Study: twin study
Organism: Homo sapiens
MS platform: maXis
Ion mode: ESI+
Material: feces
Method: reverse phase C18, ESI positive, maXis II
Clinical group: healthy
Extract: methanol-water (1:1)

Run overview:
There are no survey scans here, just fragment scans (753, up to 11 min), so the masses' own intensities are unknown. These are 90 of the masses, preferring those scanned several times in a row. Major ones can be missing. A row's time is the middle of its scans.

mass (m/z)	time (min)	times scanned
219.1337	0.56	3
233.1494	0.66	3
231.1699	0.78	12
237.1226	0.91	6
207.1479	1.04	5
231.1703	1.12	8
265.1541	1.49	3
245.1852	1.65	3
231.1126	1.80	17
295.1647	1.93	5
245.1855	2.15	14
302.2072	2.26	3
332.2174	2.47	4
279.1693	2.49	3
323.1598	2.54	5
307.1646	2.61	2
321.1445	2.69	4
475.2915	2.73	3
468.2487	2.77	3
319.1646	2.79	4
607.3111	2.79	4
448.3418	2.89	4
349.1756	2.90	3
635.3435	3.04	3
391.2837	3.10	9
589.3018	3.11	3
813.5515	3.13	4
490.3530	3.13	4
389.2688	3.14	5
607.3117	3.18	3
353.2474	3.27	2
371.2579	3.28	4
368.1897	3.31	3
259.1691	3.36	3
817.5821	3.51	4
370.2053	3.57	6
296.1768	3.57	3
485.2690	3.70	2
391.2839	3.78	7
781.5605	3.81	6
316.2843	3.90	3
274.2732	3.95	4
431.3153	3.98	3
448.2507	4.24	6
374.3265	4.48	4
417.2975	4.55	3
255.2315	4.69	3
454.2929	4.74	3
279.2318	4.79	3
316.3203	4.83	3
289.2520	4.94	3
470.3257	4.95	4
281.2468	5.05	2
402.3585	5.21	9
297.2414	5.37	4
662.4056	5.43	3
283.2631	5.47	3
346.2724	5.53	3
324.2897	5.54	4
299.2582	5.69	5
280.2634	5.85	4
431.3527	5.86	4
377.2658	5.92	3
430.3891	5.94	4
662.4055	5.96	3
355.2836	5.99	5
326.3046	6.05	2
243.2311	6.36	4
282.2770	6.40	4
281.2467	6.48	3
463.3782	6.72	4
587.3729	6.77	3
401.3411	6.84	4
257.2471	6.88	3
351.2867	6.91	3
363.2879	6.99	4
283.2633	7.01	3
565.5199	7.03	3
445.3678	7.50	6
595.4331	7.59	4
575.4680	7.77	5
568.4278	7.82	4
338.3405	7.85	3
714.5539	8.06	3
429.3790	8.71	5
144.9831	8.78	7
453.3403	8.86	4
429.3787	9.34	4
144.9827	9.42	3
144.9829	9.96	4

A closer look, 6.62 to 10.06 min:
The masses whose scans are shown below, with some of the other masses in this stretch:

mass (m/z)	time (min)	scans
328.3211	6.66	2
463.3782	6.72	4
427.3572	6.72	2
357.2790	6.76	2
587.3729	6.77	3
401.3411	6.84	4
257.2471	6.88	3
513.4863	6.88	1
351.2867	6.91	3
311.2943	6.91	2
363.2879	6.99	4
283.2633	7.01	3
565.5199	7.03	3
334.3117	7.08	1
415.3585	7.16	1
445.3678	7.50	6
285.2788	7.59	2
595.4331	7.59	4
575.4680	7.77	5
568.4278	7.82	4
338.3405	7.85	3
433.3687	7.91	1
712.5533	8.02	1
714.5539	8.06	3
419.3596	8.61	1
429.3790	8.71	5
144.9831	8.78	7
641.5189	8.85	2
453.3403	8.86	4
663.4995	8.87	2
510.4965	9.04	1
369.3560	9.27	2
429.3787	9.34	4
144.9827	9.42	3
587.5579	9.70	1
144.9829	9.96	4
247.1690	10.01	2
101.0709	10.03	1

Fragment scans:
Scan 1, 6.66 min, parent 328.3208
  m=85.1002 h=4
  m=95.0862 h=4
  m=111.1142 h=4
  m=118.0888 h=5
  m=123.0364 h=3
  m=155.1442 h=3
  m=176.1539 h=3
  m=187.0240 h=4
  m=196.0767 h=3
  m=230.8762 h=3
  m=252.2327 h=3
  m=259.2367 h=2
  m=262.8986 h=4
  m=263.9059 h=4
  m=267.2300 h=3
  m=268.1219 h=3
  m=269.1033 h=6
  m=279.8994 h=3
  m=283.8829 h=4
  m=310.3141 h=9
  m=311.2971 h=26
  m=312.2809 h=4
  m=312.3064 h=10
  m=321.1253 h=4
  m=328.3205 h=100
The ion is C20H42NO2+.

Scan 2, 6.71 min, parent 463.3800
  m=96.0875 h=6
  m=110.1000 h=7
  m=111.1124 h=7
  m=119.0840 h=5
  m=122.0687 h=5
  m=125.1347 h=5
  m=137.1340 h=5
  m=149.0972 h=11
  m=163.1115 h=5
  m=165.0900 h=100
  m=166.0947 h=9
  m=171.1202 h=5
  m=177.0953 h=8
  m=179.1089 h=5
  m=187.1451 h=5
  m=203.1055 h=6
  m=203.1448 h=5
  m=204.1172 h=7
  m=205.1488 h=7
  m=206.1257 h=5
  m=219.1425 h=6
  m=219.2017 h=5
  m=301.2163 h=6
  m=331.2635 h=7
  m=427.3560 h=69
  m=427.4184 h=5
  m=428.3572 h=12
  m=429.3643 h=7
The ion is C29H51O4+. This scan alone may not settle the call.
Candidates for C29H50O4 [M+H]+, with the chance of each: Alpha-Tocospiro A, CC(=O)C1(O)C(C)=C(C)C(=O)C12CCC(C)(CCCC(C)CCCC(C)CCCC(C)C)O2 0.12; Cc1c(C)c2c(c(C)c1O)CCC(C)(CCCC(C)CC(O)CC(C)CCCC(C)(C)O)O2 0.03; CC1=C(C)C(=O)C(CCC(C)(O)CCCC(C)CCCC(C)CCCC(C)CO)=C(C)C1=O 0.03; other 0.82
Assigned peaks: 427.3560 C29H47O2+ (2 H2O lost); 331.2635 C22H35O2+; 203.1055 C13H15O2+; 165.0900 C10H13O2+; 163.1115 C11H15O+

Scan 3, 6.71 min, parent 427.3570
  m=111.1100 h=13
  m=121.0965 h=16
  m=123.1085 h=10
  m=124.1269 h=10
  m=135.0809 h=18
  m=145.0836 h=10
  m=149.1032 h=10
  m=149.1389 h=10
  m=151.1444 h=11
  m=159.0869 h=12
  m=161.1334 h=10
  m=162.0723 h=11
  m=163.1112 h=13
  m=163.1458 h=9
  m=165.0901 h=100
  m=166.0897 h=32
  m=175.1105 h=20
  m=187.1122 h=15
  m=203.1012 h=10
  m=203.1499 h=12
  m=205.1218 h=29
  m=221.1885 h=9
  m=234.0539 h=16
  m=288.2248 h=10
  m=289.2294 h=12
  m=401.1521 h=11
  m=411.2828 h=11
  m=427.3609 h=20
Ion formula probably C29H47O2+.

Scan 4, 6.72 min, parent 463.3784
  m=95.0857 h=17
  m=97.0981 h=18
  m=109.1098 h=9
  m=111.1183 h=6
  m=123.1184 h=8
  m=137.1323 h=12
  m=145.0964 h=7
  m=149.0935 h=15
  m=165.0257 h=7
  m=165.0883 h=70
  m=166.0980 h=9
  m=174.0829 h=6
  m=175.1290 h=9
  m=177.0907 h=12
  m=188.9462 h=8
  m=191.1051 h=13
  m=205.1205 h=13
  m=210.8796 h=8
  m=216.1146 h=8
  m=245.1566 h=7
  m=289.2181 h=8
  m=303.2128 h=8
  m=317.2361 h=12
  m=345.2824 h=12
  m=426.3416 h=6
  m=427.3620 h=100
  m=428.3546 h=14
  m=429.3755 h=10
Ion formula probably C29H51O4+.

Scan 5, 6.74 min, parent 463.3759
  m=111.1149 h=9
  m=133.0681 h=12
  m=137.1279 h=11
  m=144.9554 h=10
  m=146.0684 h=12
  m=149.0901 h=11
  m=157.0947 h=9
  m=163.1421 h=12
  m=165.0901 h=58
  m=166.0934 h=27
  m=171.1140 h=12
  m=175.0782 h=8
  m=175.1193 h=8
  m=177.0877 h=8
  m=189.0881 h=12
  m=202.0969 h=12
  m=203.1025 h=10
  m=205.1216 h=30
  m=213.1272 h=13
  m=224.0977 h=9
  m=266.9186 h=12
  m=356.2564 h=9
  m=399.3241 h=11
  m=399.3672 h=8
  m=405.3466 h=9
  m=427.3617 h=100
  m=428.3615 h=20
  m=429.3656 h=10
The ion is C29H51O4+. This scan alone may not settle the call. Much of the strong signal is not assigned to this ion.

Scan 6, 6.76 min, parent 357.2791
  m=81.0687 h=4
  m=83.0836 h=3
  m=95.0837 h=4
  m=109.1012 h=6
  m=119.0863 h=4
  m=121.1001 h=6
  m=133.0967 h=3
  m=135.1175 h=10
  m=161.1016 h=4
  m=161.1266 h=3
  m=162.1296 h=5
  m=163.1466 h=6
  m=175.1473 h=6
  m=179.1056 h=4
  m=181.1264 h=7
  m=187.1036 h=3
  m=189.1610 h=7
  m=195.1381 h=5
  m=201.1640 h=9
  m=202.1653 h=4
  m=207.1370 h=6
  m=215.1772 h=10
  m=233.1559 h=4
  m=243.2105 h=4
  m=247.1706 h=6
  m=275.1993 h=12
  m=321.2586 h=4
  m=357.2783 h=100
The ion is C24H37O2+.

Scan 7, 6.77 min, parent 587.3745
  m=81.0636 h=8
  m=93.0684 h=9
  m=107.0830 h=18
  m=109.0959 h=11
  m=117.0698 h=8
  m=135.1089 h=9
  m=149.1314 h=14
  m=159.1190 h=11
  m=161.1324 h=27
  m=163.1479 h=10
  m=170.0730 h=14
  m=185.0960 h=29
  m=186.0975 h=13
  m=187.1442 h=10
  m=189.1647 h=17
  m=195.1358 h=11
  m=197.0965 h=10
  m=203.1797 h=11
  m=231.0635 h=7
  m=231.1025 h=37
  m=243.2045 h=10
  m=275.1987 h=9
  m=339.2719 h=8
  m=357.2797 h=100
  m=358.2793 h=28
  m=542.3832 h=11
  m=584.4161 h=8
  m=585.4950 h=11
Small ions: 163.1479 C12H19+, 161.1324 C12H17+, 149.1314 C11H17+, 117.0698 C9H9+.

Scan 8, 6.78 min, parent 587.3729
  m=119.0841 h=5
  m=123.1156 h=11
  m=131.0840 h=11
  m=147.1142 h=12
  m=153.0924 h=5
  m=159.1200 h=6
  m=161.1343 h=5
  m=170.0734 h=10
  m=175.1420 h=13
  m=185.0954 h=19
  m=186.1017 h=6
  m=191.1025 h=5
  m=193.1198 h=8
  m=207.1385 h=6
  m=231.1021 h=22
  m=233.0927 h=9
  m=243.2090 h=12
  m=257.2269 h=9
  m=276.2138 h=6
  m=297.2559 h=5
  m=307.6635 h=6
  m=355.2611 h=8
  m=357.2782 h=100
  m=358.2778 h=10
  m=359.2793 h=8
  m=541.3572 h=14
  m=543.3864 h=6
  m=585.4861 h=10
Ion formula probably C38H51O5+. Another ion of the same compound would help confirm this.
Assigned peaks: 359.2793 C20H39O5+; 357.2782 C24H37O2+; 355.2611 C24H35O2+; 297.2559 C22H33+; 257.2269 C19H29+; 243.2090 C18H27+; 231.1021 C14H15O3+; 185.0954 C13H13O+; 123.1156 C9H15+

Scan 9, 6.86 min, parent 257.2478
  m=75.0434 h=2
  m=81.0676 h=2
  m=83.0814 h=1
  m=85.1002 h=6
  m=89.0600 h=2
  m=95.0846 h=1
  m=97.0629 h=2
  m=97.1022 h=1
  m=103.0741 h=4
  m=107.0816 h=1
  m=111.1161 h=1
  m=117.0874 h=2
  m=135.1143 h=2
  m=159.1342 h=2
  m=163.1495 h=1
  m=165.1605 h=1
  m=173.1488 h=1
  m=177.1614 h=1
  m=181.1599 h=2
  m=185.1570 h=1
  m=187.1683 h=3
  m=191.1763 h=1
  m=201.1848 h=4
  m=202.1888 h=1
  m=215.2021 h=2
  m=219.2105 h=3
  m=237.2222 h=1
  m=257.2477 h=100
The ion is C16H33O2+.

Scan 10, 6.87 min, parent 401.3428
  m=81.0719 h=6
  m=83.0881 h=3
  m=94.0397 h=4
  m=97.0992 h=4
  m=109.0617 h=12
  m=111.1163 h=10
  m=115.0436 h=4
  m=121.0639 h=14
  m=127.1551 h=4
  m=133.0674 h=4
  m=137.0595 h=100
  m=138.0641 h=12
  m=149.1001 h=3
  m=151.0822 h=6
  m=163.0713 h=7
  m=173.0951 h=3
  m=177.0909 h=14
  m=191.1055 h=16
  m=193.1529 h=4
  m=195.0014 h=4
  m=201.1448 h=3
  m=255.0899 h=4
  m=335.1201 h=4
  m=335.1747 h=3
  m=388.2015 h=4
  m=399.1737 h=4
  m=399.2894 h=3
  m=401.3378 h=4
C27H45O2+; most likely C27H44O2 as [M+H]+. No structure assigned. This scan alone may not settle the call.
Candidates for C27H44O2 [M+H]+, with the chance of each: CC(=CCCC(C)CCCC1(C)CCc2cc(O)cc(C)c2O1)CCCC(C)C 0.16; 2,8-dimethyl-2-(4,8,12-trimethyltridecyl)chromen-6-ol, Cc1cc(O)cc2c1OC(C)(CCCC(C)CCCC(C)CCCC(C)C)C=C2 0.16; CC(=CCCC1(C)CCc2cc(O)cc(C)c2O1)CCCC(C)CCCC(C)C 0.08; CC(C)=CCCC(C)CCCC(C)CCCC1(C)CCc2cc(O)cc(C)c2O1 0.05; 2,8-dimethyl-2-(2,8,12-trimethyltridecyl)chromen-6-ol, Cc1cc(O)cc2c1OC(C)(CC(C)CCCCCC(C)CCCC(C)C)C=C2 0.04; other 0.51
Assigned peaks: 401.3378 C27H45O2+ (precursor); 191.1055 C12H15O2+; 177.0909 C11H13O2+; 137.0595 C8H9O2+; 121.0639 C8H9O+; 111.1163 C8H15+

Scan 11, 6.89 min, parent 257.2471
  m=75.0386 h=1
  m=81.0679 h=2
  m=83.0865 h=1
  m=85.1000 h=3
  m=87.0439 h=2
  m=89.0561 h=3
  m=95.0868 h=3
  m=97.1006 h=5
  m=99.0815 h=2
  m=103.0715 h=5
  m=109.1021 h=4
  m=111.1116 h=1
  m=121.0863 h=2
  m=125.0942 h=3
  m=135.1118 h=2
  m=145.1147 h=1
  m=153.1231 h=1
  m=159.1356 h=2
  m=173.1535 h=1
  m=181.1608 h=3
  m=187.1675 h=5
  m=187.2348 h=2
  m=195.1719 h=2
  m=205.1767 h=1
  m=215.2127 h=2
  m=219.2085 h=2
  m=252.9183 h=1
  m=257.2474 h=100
The ion is C16H33O2+.

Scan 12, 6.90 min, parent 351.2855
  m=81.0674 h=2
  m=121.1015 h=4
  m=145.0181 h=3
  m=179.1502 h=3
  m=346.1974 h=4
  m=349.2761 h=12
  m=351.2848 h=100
Ion formula probably C20H40NaO3+. Another ion of the same compound would help confirm this.

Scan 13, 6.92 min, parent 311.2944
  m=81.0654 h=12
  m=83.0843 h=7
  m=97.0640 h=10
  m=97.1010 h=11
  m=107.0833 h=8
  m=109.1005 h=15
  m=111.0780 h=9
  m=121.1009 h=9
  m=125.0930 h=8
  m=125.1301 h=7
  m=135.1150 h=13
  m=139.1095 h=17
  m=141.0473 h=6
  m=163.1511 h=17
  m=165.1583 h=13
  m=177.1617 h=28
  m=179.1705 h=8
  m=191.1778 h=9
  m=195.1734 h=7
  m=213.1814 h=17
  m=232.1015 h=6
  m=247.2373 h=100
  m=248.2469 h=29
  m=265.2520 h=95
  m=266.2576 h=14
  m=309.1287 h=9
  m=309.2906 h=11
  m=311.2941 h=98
The ion is C20H39O2+. Much of the strong signal is not assigned to this ion.

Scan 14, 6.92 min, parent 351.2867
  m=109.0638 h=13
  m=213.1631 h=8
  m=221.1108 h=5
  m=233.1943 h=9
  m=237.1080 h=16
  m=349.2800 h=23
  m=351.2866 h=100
The ion is C20H40NaO3+. Another ion of the same compound would help confirm this.

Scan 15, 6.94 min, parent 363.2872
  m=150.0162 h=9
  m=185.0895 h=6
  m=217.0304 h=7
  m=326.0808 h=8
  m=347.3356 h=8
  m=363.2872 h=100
Ion formula probably C21H40NaO3+. Another ion of the same compound would help confirm this.

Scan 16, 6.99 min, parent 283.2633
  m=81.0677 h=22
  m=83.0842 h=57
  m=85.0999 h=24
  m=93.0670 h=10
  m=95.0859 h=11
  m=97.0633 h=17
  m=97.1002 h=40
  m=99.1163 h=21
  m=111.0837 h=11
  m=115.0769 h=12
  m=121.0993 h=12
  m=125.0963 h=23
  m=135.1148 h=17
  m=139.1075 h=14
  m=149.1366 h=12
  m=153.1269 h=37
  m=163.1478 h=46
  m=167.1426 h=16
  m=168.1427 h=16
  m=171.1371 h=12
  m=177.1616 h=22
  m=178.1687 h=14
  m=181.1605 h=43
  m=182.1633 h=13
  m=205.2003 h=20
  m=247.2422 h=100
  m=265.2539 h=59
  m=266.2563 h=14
The ion is C18H35O2+. This scan alone may not settle the call.

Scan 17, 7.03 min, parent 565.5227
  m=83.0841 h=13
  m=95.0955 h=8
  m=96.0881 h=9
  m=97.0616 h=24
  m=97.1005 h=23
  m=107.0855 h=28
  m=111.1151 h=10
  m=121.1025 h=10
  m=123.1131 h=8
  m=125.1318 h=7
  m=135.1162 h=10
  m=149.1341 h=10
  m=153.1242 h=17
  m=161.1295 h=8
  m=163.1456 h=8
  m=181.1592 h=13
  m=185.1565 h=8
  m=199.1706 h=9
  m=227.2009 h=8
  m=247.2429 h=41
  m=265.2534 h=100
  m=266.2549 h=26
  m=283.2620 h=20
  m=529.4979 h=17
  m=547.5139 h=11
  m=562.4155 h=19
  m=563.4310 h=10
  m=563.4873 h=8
Small ions: 135.1162 C10H15+, 125.1318 C9H17+, 107.0855 C8H11+, 97.1005 C7H13+.

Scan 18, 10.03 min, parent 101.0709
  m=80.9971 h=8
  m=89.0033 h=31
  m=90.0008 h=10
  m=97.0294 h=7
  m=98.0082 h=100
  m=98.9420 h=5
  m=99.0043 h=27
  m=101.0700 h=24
Ion formula probably C4H9N2O+. The call may need more than this one scan. Much of the strong signal is not assigned to this ion.

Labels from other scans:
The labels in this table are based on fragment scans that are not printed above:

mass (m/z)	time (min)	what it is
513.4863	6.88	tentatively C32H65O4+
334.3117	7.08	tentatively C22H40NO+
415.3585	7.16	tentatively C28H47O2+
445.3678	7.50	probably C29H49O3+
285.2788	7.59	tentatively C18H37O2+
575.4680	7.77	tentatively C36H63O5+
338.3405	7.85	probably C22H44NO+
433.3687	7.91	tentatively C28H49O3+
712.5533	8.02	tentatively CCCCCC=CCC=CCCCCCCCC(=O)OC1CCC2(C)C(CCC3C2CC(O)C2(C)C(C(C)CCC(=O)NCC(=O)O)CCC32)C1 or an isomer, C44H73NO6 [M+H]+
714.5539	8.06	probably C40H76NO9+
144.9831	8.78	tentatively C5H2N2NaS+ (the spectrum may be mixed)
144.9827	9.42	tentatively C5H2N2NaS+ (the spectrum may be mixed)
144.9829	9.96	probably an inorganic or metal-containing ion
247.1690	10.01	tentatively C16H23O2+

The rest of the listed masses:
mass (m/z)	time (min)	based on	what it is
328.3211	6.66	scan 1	probably C20H42NO2+
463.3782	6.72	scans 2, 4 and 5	probably C29H51O4+
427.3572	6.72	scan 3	tentatively C29H47O2+
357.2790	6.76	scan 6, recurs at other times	probably C24H37O2+ (perhaps background, or a peak's tail)
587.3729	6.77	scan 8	tentatively C38H51O5+
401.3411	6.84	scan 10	probably C27H44O2 [M+H]+
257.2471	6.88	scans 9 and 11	probably C16H33O2+
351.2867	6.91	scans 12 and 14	tentatively C20H40NaO3+
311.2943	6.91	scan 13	probably C20H39O2+ (the spectrum may be mixed)
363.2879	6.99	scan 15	tentatively C21H40NaO3+
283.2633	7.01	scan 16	probably C18H35O2+
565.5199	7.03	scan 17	unknown
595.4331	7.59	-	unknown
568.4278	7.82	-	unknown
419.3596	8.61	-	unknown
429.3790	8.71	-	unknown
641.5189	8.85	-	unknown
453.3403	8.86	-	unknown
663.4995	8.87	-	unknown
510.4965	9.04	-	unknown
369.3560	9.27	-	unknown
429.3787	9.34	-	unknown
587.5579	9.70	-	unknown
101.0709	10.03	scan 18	tentatively C4H9N2O+ (the spectrum may be mixed)